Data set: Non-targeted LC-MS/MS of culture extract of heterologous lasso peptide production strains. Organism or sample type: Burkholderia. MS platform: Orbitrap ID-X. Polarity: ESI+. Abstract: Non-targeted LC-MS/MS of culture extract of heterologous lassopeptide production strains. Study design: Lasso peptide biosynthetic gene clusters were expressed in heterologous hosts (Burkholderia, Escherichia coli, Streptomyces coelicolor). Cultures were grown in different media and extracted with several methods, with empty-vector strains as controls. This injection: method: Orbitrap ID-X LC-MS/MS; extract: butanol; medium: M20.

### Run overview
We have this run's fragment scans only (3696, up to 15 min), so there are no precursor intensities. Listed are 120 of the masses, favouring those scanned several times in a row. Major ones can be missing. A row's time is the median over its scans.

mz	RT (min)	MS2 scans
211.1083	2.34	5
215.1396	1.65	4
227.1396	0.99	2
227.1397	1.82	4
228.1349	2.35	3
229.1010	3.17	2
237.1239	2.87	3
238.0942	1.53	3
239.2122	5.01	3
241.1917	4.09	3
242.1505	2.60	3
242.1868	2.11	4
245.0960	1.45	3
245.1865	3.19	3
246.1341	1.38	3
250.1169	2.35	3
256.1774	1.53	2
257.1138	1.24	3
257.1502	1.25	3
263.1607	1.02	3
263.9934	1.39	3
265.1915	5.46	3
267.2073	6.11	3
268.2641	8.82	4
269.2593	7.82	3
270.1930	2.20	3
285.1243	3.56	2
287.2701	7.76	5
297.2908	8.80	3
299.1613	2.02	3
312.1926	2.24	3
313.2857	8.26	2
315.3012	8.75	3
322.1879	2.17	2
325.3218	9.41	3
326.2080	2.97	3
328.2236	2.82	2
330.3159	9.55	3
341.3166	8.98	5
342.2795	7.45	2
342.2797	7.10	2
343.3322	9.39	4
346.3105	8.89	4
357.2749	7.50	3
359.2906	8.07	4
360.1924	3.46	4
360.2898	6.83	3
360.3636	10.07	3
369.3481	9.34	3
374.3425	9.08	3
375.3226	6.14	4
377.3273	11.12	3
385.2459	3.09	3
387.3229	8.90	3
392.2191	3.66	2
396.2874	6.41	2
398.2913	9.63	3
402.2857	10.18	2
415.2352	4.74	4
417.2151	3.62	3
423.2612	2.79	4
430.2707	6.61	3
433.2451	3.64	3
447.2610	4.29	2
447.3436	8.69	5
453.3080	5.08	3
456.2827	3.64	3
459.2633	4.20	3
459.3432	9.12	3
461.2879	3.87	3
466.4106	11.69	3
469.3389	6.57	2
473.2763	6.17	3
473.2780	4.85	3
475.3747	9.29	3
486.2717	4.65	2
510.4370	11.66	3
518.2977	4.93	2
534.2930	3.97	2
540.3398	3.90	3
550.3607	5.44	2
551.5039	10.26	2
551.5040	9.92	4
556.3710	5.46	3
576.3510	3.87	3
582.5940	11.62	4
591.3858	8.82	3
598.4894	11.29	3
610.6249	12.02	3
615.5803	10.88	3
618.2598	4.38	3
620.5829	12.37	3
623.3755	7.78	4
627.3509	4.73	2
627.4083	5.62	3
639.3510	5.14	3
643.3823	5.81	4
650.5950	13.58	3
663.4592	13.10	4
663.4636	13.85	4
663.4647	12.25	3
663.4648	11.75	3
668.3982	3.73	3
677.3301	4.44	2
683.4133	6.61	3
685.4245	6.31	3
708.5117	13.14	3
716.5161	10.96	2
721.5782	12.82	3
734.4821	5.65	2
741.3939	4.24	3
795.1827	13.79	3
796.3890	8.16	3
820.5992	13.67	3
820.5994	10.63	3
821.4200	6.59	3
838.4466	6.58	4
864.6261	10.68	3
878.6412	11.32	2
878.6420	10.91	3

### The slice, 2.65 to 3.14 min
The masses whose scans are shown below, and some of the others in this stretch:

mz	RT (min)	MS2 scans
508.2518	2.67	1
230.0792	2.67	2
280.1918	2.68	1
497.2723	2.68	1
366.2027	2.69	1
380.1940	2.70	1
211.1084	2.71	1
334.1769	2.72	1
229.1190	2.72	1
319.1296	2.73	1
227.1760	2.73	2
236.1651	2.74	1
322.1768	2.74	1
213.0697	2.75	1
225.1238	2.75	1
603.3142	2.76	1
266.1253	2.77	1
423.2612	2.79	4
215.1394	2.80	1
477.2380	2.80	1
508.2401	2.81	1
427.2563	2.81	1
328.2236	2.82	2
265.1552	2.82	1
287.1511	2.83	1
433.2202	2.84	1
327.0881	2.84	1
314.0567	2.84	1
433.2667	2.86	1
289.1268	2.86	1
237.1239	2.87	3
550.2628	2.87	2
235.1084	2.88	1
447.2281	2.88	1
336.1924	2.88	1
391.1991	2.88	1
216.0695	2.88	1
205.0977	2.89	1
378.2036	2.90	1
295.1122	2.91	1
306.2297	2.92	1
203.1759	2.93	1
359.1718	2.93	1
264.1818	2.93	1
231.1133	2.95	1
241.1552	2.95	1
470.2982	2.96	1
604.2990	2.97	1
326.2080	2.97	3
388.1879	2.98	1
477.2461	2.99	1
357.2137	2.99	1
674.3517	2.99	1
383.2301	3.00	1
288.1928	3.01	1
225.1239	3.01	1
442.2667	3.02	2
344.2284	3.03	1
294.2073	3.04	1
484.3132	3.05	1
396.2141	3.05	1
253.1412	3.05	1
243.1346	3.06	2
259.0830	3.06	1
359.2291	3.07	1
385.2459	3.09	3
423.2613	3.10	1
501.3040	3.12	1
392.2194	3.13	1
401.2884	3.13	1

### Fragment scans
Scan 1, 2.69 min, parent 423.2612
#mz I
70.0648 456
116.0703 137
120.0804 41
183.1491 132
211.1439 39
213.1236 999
Likely formula C21H34N4O5 ([M+H]+, ion C21H35N4O5+). Estimated probability 0.97. Class: Polypeptides.
Candidates for C21H34N4O5 [M+H]+, with the chance of each:
0.07 CC(C)CC(NC(=O)C1CCCN1)C(=O)N1CCCC1C(=O)N1CCCC1C(=O)O (in silico)
0.06 CCC(C)C(NC(=O)C1CCCN1)C(=O)N1CCCC1C(=O)N1CCCC1C(=O)O (in silico)
0.87 not listed
Annotated peaks:
70.0648 C4H8N+
116.0703 C5H10NO2+
120.0804 C8H10N+
183.1491 C10H19N2O+
213.1236 C10H17N2O3+

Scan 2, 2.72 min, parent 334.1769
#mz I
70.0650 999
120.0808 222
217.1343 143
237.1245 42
[M+H]+ of C17H23N3O4; a weak lead is Pro-Phe-Ala, CC(NC(=O)C(Cc1ccccc1)NC(=O)C1CCCN1)C(=O)O or something close to it. Estimated probability 0.69.
Annotated peaks:
70.0650 C4H8N+
120.0808 C8H10N+
217.1343 C13H17N2O+
237.1245 C12H17N2O3+ loss of C5H7NO

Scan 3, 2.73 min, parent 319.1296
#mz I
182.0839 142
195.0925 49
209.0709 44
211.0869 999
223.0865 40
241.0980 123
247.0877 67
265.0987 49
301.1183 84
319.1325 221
Likely formula C16H18N2O5 ([M+H]+, ion C16H19N2O5+). Estimated probability 0.98.
Candidates for C16H18N2O5 [M+H]+, with the chance of each:
0.16 1-(1H-perimidin-2-yl)pentane-1,2,3,4,5-pentol, OCC(O)C(O)C(O)C(O)C1=Nc2cccc3cccc(c23)N1
0.13 1-(9H-pyrido[3,4-b]indol-1-yl)pentane-1,2,3,4,5-pentol, OCC(O)C(O)C(O)C(O)c1nccc2c1[nH]c1ccccc12 (in silico)
0.13 1-(1H-benzo[f]benzimidazol-2-yl)pentane-1,2,3,4,5-pentol, OCC(O)C(O)C(O)C(O)c1nc2cc3ccccc3cc2[nH]1
0.06 OCc1cc2c([nH]c3ccccc32)c(C(O)C(O)C(O)CO)n1
0.52 not listed
Annotated peaks:
182.0839 C12H10N2+•
195.0925 C13H11N2+
209.0709 C13H9N2O+
211.0869 C13H11N2O+
223.0865 C14H11N2O+
241.0980 C14H13N2O2+ loss of C2H6O3
247.0877 C16H11N2O+
301.1183 C16H17N2O4+ loss of H2O
319.1325 precursor

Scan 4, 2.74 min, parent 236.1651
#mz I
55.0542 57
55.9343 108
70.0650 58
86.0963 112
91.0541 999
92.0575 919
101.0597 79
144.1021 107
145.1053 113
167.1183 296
Ion formula C14H22NO2+; adduct and structure open. Some main peaks are unassigned, so the spectrum may be mixed.

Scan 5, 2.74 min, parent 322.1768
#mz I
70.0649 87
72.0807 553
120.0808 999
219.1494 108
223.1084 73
[M+H]+ of C16H23N3O4; probably Val-Phe-Gly, CC(C)C(N)C(=O)NC(Cc1ccccc1)C(=O)NCC(=O)O or a near isomer. Estimated probability 0.73. Class: Polypeptides.
Annotated peaks:
70.0649 C4H8N+
72.0807 C4H10N+
120.0808 C8H10N+
219.1494 C13H19N2O+
223.1084 C11H15N2O3+ loss of C5H9NO

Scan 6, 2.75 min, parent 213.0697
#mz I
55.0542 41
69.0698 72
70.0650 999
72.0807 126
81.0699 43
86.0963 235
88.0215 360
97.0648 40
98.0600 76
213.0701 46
Likely formula C9H12N2O2S ([M+H]+, ion C9H13N2O2S+). Estimated probability 0.89. Class: Carboxylic acids and derivatives.
Candidates, with the chance of each:
0.45 5-thia-1,7-diazatricyclo[7.3.0.03,7]dodecane-2,8-dione, O=C1C2CSCN2C(=O)C2CCCN12 as [M+H]+
0.04 C=CCC1N=C(O)C2CSCN2C1=O as [M+H]+ (in silico)
0.04 O=C(O)C1CCCN1C(=O)C1CSCN1 as [M+H-H2O]+
0.47 not listed
Annotated peaks:
55.0542 C4H7+
69.0698 C5H9+
70.0650 C4H8N+
72.0807 C4H10N+
81.0699 C6H9+
88.0215 C3H6NS+
97.0648 C6H9O+
98.0600 C5H8NO+
213.0701 precursor

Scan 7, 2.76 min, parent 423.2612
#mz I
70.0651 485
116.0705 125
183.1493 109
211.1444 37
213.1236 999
Likely formula C21H34N4O5 ([M+H]+, ion C21H35N4O5+). Estimated probability 0.98. Class: Polypeptides.
Candidates for C21H34N4O5 [M+H]+, with the chance of each:
0.07 CC(C)CC(NC(=O)C1CCCN1)C(=O)N1CCCC1C(=O)N1CCCC1C(=O)O (in silico)
0.06 CCC(C)C(NC(=O)C1CCCN1)C(=O)N1CCCC1C(=O)N1CCCC1C(=O)O (in silico)
0.87 not listed
Annotated peaks:
70.0651 C4H8N+
116.0705 C5H10NO2+
183.1493 C10H19N2O+
213.1236 C10H17N2O3+

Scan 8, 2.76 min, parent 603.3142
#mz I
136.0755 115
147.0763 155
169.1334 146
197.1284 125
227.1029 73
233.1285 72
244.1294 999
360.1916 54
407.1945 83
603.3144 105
[M+H]+ of C29H42N6O8; probably CC(C)C(N)C(=O)N1CCCC1C(=O)NC(Cc1ccc(O)cc1)C(=O)N1CCCC1C(=O)NC(CCC(N)=O)C(=O)O or a near isomer. Estimated probability 0.78. Class: Polypeptides.
Annotated peaks:
136.0755 C8H10NO+
147.0763 C5H11N2O3+
169.1334 C9H17N2O+
197.1284 C10H17N2O2+
227.1029 C10H15N2O4+
233.1285 C13H17N2O2+
244.1294 C10H18N3O4+
360.1916 C19H26N3O4+
603.3144 precursor

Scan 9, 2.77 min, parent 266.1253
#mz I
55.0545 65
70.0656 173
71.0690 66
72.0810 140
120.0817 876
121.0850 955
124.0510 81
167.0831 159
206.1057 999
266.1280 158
Ion formula probably C11H16N5O3+. Estimated probability 0.53.
Annotated peaks:
55.0545 C4H7+
70.0656 C4H8N+
72.0810 C4H10N+
120.0817 C8H10N+
121.0850 C5H13O3+
124.0510 C5H6N3O+
266.1280 precursor

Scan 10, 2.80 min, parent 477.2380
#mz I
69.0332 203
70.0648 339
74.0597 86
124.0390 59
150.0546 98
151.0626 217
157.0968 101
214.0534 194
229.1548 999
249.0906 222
Ion formula C20H37N4O7S+; adduct and structure open. Estimated probability 0.97. Class: Polypeptides.
Annotated peaks:
69.0332 C4H5O+
70.0648 C4H8N+
74.0597 C3H8NO+
124.0390 C6H6NO2+
150.0546 C8H8NO2+
151.0626 C8H9NO2+•
157.0968 C7H13N2O2+
214.0534 C9H12NO3S+
229.1548 C11H21N2O3+

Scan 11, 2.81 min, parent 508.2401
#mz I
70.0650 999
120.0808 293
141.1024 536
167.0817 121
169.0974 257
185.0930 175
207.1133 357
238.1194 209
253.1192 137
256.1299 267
Likely formula C23H33N5O8 ([M+H]+, ion C23H34N5O8+). Estimated probability 0.95. Class: Polypeptides.
Candidates for C23H33N5O8 [M+H]+, with the chance of each:
0.20 CC(N)C(=O)N1CCCC1C(=O)NC(CO)C(=O)NC(Cc1ccccc1)C(=O)NC(CO)C(=O)O (in silico)
0.80 not listed
Annotated peaks:
70.0650 C4H8N+
120.0808 C8H10N+
141.1024 C7H13N2O+
167.0817 C8H11N2O2+
169.0974 C8H13N2O2+
185.0930 C8H13N2O3+
207.1133 C11H15N2O2+
238.1194 C11H16N3O3+
253.1192 C12H17N2O4+
256.1299 C11H18N3O4+

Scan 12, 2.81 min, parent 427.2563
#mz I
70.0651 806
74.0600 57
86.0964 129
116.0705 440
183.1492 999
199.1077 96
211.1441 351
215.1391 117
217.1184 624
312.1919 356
Likely formula C20H34N4O6 ([M+H]+, ion C20H35N4O6+). Estimated probability 0.98.
Annotated peaks:
70.0651 C4H8N+
74.0600 C3H8NO+
86.0964 C5H12N+
116.0705 C5H10NO2+
183.1492 C10H19N2O+
199.1077 C9H15N2O3+
211.1441 C11H19N2O2+
215.1391 C10H19N2O3+
217.1184 C9H17N2O4+
312.1919 C15H26N3O4+

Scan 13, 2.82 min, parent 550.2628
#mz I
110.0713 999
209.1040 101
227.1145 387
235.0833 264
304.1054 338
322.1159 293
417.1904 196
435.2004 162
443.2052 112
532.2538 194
Likely formula C24H35N7O8 ([M+H]+, ion C24H36N7O8+). This scan alone may not settle the call. Estimated probability 0.79.
Annotated peaks:
110.0713 C5H8N3+
209.1040 C9H13N4O2+
227.1145 C9H15N4O3+
235.0833 C10H11N4O3+
532.2538 C24H34N7O7+ loss of H2O

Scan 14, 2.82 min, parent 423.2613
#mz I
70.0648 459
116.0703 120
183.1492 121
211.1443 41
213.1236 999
Likely formula C21H34N4O5 ([M+H]+, ion C21H35N4O5+). Estimated probability 0.98. Class: Polypeptides.
Candidates for C21H34N4O5 [M+H]+, with the chance of each:
0.07 CC(C)CC(NC(=O)C1CCCN1)C(=O)N1CCCC1C(=O)N1CCCC1C(=O)O (in silico)
0.06 CCC(C)C(NC(=O)C1CCCN1)C(=O)N1CCCC1C(=O)N1CCCC1C(=O)O (in silico)
0.87 not listed
Annotated peaks:
70.0648 C4H8N+
116.0703 C5H10NO2+
183.1492 C10H19N2O+
211.1443 C11H19N2O2+
213.1236 C10H17N2O3+

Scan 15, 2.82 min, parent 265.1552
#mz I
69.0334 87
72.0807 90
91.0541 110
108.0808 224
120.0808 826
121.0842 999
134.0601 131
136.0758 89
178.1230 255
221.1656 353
Ion formula probably C14H21N2O3+. Estimated probability 0.74.
Annotated peaks:
69.0334 C4H5O+
72.0807 C4H10N+
91.0541 C7H7+
108.0808 C7H10N+
120.0808 C8H10N+
134.0601 C8H8NO+
136.0758 C8H10NO+
178.1230 C11H16NO+ loss of C3H5NO2
221.1656 C13H21N2O+ loss of CO2

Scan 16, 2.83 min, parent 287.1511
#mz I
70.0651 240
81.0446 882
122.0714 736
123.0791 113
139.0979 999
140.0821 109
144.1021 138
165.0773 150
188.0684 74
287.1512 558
Likely formula C15H18N4O2 ([M+H]+, ion C15H19N4O2+). Estimated probability 0.93.
Candidates for C15H18N4O2 [M+H]+, with the chance of each:
0.23 Cc1ncc(CNC(=O)C(O)Cc2ccccc2)c(N)n1 (in silico)
0.77 not listed
Annotated peaks:
70.0651 C4H8N+
81.0446 C4H5N2+
122.0714 C6H8N3+
123.0791 C6H9N3+•
139.0979 C6H11N4+
140.0821 C6H10N3O+
144.1021 C7H14NO2+
165.0773 C7H9N4O+
287.1512 precursor

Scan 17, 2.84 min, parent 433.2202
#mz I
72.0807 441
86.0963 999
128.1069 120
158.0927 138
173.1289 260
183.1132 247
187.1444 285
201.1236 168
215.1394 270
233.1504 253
Ion formula probably C20H29N6O5+. This scan alone may not settle the call. Estimated probability 0.72.
Candidates for C20H28N6O5 [M+H]+, with the chance of each:
0.24 PyroGlu-Phe-Arg, NC(N)=NCCCC(NC(=O)C(Cc1ccccc1)NC(=O)C1CCC(=O)N1)C(=O)O
0.76 not listed
Annotated peaks:
72.0807 C4H10N+
86.0963 C5H12N+
128.1069 C7H14NO+
158.0927 C6H12N3O2+
173.1289 C8H17N2O2+
183.1132 C9H15N2O2+
187.1444 C9H19N2O2+
201.1236 C9H17N2O3+
215.1394 C10H19N2O3+

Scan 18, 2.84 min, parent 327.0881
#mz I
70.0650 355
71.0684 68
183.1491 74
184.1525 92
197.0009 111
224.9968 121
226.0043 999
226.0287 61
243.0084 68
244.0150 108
Fragments with one fitting formula: 70.0650 C4H8N+.

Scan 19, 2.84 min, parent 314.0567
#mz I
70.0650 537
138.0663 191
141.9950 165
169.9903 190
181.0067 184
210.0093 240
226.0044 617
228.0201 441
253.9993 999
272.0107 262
Fragments with one fitting formula: 138.0663 C6H8N3O+, 70.0650 C4H8N+. Ranked ion formulas (unconfirmed): C10H12N5O5S+ 0.18.

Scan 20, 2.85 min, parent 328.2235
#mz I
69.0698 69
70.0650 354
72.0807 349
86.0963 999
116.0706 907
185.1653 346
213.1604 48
Likely formula C16H29N3O4 ([M+H]+, ion C16H30N3O4+). Estimated probability 0.99. Class: Carboxylic acids and derivatives.
Candidates for C16H29N3O4 [M+H]+, with the chance of each:
0.10 Ile-Val-Pro, CCC(C)C(N)C(=O)NC(C(=O)N1CCCC1C(=O)O)C(C)C
0.08 Val-Ile-Pro, CCC(C)C(NC(=O)C(N)C(C)C)C(=O)N1CCCC1C(=O)O
0.06 Leu-Val-Pro, CC(C)CC(N)C(=O)NC(C(=O)N1CCCC1C(=O)O)C(C)C
0.04 Val-Leu-Pro, CC(C)CC(NC(=O)C(N)C(C)C)C(=O)N1CCCC1C(=O)O
0.72 not listed
Annotated peaks:
69.0698 C5H9+
70.0650 C4H8N+
72.0807 C4H10N+
86.0963 C5H12N+
116.0706 C5H10NO2+
185.1653 C10H21N2O+
213.1604 C11H21N2O2+

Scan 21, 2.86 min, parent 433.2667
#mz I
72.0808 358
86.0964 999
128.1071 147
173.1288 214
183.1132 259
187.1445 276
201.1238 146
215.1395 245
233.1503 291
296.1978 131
Likely formula C19H36N4O7 ([M+H]+, ion C19H37N4O7+). Estimated probability 0.94.
Annotated peaks:
72.0808 C4H10N+
86.0964 C5H12N+
128.1071 C7H14NO+
173.1288 C8H17N2O2+
183.1132 C9H15N2O2+
187.1445 C9H19N2O2+
201.1238 C9H17N2O3+
215.1395 C10H19N2O3+
233.1503 C10H21N2O4+
296.1978 C15H26N3O3+

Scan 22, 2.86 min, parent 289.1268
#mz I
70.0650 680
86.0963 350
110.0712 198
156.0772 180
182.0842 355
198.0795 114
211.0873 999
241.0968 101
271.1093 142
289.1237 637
Fragments with one fitting formula: 110.0712 C5H8N3+, 86.0963 C5H12N+, 70.0650 C4H8N+.

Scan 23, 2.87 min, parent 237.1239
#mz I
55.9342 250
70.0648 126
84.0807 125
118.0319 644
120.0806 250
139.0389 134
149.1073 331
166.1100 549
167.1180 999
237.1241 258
Ion formula probably C12H17N2O3+. Estimated probability 0.81.
Annotated peaks:
70.0648 C4H8N+
84.0807 C5H10N+
120.0806 C8H10N+
139.0389 C7H7O3+ loss of C5H10N2
149.1073 C9H13N2+ loss of C3H4O3
166.1100 C9H14N2O+•
167.1180 C9H15N2O+ loss of C3H2O2
237.1241 precursor

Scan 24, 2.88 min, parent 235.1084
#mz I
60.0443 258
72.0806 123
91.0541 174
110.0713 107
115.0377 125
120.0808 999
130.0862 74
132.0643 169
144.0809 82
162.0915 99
Likely formula C12H14N2O3 ([M+H]+, ion C12H15N2O3+). Estimated probability 0.81. Class: Carboxylic acids and derivatives.
Candidates for C12H14N2O3 [M+H]+, with the chance of each:
0.53 CYCLO(-PHE-SER), O=C1NC(Cc2ccccc2)C(=O)NC1CO
0.47 not listed
Annotated peaks:
60.0443 C2H6NO+
72.0806 C4H10N+
91.0541 C7H7+
120.0808 C8H10N+
130.0862 C6H12NO2+
144.0809 C10H10N+ loss of C2H5NO3
162.0915 C10H12NO+ loss of C2H3NO2

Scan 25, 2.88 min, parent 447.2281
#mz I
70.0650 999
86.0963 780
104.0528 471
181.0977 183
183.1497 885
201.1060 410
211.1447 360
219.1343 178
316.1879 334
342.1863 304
Likely formula C19H34N4O6S ([M+H]+, ion C19H35N4O6S+). Estimated probability 1.00.
Candidates for C19H34N4O6S [M+H]+, with the chance of each:
0.08 CCC(C)C(NC(=O)C1CCCN1C(=O)C(N)CCSC)C(=O)NC(CO)C(=O)O (in silico)
0.06 CSCCC(N)C(=O)N1CCCC1C(=O)NC(CC(C)C)C(=O)NC(CO)C(=O)O (in silico)
0.86 not listed
Annotated peaks:
70.0650 C4H8N+
86.0963 C5H12N+
104.0528 C4H10NS+
181.0977 C9H13N2O2+
183.1497 C10H19N2O+
201.1060 C9H17N2OS+
211.1447 C11H19N2O2+
219.1343 C9H19N2O4+

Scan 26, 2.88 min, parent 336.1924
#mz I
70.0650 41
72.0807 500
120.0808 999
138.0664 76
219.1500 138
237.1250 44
Likely formula C17H25N3O4 ([M+H]+, ion C17H26N3O4+). Estimated probability 0.99.
Annotated peaks:
70.0650 C4H8N+
72.0807 C4H10N+
120.0808 C8H10N+
138.0664 C6H8N3O+
219.1500 C13H19N2O+

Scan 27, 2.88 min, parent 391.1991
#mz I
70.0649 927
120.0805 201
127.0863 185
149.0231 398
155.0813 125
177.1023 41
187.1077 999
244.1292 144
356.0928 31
Likely formula C19H26N4O5 ([M+H]+, ion C19H27N4O5+). Estimated probability 0.97. Class: Polypeptides.
Candidates for C19H26N4O5 [M+H]+, with the chance of each:
0.05 CC(NC(=O)C1CCCN1C(=O)CNC(=O)C(N)Cc1ccccc1)C(=O)O (in silico)
0.05 CC(NC(=O)C1CCCN1C(=O)C(Cc1ccccc1)NC(=O)CN)C(=O)O (in silico)
0.90 not listed
Annotated peaks:
70.0649 C4H8N+
120.0805 C8H10N+
127.0863 C6H11N2O+
149.0231 C8H5O3+
155.0813 C7H11N2O2+
177.1023 C10H13N2O+
187.1077 C8H15N2O3+
244.1292 C10H18N3O4+

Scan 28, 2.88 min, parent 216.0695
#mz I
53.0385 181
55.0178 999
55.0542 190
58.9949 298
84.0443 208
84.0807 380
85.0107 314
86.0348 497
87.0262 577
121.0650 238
Ion formula probably C9H14NO3S+. This ion alone may not settle the call. Estimated probability 0.89.
Annotated peaks:
53.0385 C4H5+
55.0178 C3H3O+
55.0542 C4H7+
58.9949 C2H3S+
84.0443 C4H6NO+
84.0807 C5H10N+
85.0107 C4H5S+
87.0262 C4H7S+
121.0650 C8H9O+ loss of CH5NO2S

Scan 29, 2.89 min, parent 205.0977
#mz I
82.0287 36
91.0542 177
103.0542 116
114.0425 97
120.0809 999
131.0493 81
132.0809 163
Likely formula C11H12N2O2 ([M+H]+, ion C11H13N2O2+). Estimated probability 0.99. Class: Carboxylic acids and derivatives.
Candidates for C11H12N2O2 [M+H]+, with the chance of each:
0.44 O=C1CNC(=O)C(Cc2ccccc2)N1
0.56 not listed
Annotated peaks:
91.0542 C7H7+
103.0542 C8H7+
120.0809 C8H10N+ loss of C3H3NO2
131.0493 C9H7O+ loss of C2H6N2O
132.0809 C9H10N+ loss of C2H3NO2

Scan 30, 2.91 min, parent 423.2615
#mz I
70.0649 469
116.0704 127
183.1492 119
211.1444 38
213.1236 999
Likely formula C21H34N4O5 ([M+H]+, ion C21H35N4O5+). Estimated probability 0.98. Class: Polypeptides.
Candidates for C21H34N4O5 [M+H]+, with the chance of each:
0.07 CC(C)CC(NC(=O)C1CCCN1)C(=O)N1CCCC1C(=O)N1CCCC1C(=O)O (in silico)
0.06 CCC(C)C(NC(=O)C1CCCN1)C(=O)N1CCCC1C(=O)N1CCCC1C(=O)O (in silico)
0.87 not listed
Annotated peaks:
70.0649 C4H8N+
116.0704 C5H10NO2+
183.1492 C10H19N2O+
213.1236 C10H17N2O3+

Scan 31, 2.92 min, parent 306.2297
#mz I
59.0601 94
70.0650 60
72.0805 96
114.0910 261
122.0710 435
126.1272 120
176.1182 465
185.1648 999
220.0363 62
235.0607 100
Ranked ion formulas (unconfirmed): C16H28N5O+ 0.72. The first would be C16H27N5O as [M+H]+. Assuming C16H28N5O+: fragment formulas: 185.1648 C10H21N2O+, 176.1182 C10H14N3+, 126.1272 C8H16N+, 122.0710 C6H8N3+, 114.0910 C6H12NO+, 72.0805 C4H10N+, 70.0650 C4H8N+, 59.0601 C2H7N2+.

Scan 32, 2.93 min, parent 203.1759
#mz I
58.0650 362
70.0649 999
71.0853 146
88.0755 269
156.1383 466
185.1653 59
Ion formula C10H23N2O2+; adduct and structure open. Estimated probability 1.00.
Annotated peaks:
58.0650 C3H8N+
70.0649 C4H8N+
71.0853 C5H11+
88.0755 C4H10NO+
156.1383 C9H18NO+ loss of CH5NO
185.1653 C10H21N2O+ loss of H2O

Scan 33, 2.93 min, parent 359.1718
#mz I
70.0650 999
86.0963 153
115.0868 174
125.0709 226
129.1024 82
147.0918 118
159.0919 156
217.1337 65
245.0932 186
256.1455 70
[M+H]+ of C18H22N4O4; a weak lead is O=C(O)CNC(=O)C(Cc1c[nH]c2ccccc12)NC(=O)C1CCCN1 or something close to it. Estimated probability 0.67. Class: Carboxylic acids and derivatives.
Annotated peaks:
70.0650 C4H8N+
86.0963 C5H12N+
115.0868 C5H11N2O+
125.0709 C6H9N2O+
129.1024 C6H13N2O+
147.0918 C9H11N2+
159.0919 C10H11N2+
217.1337 C13H17N2O+
245.0932 C13H13N2O3+

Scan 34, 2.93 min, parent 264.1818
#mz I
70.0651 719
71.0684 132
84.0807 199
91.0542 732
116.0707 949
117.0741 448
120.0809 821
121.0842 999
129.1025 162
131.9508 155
Fragments with one fitting formula: 129.1025 C6H13N2O+, 116.0707 C5H10NO2+, 84.0807 C5H10N+, 70.0651 C4H8N+.

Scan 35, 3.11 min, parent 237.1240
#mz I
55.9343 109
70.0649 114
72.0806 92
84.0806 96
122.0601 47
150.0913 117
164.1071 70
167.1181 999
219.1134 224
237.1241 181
Ion formula C12H17N2O3+; adduct and structure open. Estimated probability 0.96.
Annotated peaks:
70.0649 C4H8N+
72.0806 C4H10N+
84.0806 C5H10N+
122.0601 C7H8NO+
150.0913 C9H12NO+ loss of C3H5NO2
164.1071 C10H14NO+ loss of C2H3NO2
167.1181 C9H15N2O+ loss of C3H2O2
219.1134 C12H15N2O2+ loss of H2O
237.1241 precursor

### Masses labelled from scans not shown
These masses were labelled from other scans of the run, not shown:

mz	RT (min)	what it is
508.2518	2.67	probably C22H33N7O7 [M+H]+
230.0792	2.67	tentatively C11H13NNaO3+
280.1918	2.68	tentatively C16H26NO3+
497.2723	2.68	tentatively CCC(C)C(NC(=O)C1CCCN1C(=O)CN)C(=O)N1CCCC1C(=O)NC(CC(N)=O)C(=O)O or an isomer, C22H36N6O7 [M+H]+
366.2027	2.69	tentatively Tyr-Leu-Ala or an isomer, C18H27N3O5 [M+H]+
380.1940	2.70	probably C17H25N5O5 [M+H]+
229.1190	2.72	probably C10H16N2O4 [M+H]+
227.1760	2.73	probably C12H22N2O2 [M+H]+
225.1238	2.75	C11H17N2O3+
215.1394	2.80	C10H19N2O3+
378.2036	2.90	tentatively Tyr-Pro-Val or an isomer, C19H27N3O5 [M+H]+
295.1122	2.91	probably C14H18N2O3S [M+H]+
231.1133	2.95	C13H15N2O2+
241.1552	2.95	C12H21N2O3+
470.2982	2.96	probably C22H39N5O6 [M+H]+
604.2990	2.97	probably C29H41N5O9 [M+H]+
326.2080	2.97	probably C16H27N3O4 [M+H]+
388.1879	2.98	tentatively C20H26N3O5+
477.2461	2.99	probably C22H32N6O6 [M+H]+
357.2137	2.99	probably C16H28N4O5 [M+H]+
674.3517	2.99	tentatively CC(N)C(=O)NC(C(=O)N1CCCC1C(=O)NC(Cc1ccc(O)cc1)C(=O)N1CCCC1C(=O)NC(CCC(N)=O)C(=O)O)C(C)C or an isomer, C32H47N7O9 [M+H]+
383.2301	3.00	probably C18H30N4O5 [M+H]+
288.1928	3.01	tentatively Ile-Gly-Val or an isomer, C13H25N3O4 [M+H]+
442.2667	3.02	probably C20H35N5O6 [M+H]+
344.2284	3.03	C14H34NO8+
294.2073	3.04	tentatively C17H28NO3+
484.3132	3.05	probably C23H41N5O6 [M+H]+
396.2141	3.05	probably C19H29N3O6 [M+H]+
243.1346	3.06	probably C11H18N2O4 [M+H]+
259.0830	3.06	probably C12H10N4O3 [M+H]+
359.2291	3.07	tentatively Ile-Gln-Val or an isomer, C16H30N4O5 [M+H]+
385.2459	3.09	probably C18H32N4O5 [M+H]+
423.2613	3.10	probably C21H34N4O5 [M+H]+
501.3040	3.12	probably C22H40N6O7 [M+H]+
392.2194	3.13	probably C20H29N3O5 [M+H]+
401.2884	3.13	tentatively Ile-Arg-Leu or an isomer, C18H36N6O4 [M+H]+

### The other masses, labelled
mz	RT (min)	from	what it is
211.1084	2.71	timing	probably [M+H-H2O]+ of the molecule that gives 229.1190 (C10H16N2O4)
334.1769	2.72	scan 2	tentatively Pro-Phe-Ala or an isomer, C17H23N3O4 [M+H]+
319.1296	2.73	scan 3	probably C16H18N2O5 [M+H]+
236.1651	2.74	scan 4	probably C14H22NO2+ (the spectrum may be mixed)
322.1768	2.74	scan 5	likely Val-Phe-Gly or an isomer, C16H23N3O4 [M+H]+
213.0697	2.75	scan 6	probably C9H12N2O2S [M+H]+
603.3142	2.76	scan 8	likely CC(C)C(N)C(=O)N1CCCC1C(=O)NC(Cc1ccc(O)cc1)C(=O)N1CCCC1C(=O)NC(CCC(N)=O)C(=O)O or an isomer, C29H42N6O8 [M+H]+
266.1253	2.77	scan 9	tentatively C11H16N5O3+
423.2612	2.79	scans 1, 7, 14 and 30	probably C21H34N4O5 [M+H]+
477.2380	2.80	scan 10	C20H37N4O7S+
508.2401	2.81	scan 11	probably C23H33N5O8 [M+H]+
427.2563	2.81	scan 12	probably C20H34N4O6 [M+H]+
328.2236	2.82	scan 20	probably C16H29N3O4 [M+H]+
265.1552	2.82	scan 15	tentatively C14H21N2O3+
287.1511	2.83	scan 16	probably C15H18N4O2 [M+H]+
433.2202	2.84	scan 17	tentatively C20H29N6O5+
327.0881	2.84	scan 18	not assigned
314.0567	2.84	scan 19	not assigned
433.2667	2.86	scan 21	probably C19H36N4O7 [M+H]+
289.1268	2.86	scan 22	not assigned
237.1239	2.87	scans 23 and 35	tentatively C12H17N2O3+
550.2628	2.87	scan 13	probably C24H35N7O8 [M+H]+
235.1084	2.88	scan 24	probably C12H14N2O3 [M+H]+
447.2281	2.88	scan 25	probably C19H34N4O6S [M+H]+
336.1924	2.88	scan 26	probably C17H25N3O4 [M+H]+
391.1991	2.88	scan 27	probably C19H26N4O5 [M+H]+
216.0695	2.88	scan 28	tentatively C9H14NO3S+
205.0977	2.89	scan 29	probably C11H12N2O2 [M+H]+
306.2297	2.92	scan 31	not assigned
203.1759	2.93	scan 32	C10H23N2O2+
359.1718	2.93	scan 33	tentatively O=C(O)CNC(=O)C(Cc1c[nH]c2ccccc12)NC(=O)C1CCCN1 or an isomer, C18H22N4O4 [M+H]+
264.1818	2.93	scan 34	not assigned
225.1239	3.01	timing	probably [M+H-H2O]+ of the molecule that gives 243.1346 (C11H18N2O4)
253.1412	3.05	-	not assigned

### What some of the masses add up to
- At 2.72 min, 2 masses probably come from one molecule, C10H16N2O4: 229.1190 [M+H]+ and 211.1084 [M+H-H2O]+.
- At 3.06 min, 2 masses probably come from one molecule, C11H18N2O4: 243.1346 [M+H]+ and 225.1239 [M+H-H2O]+.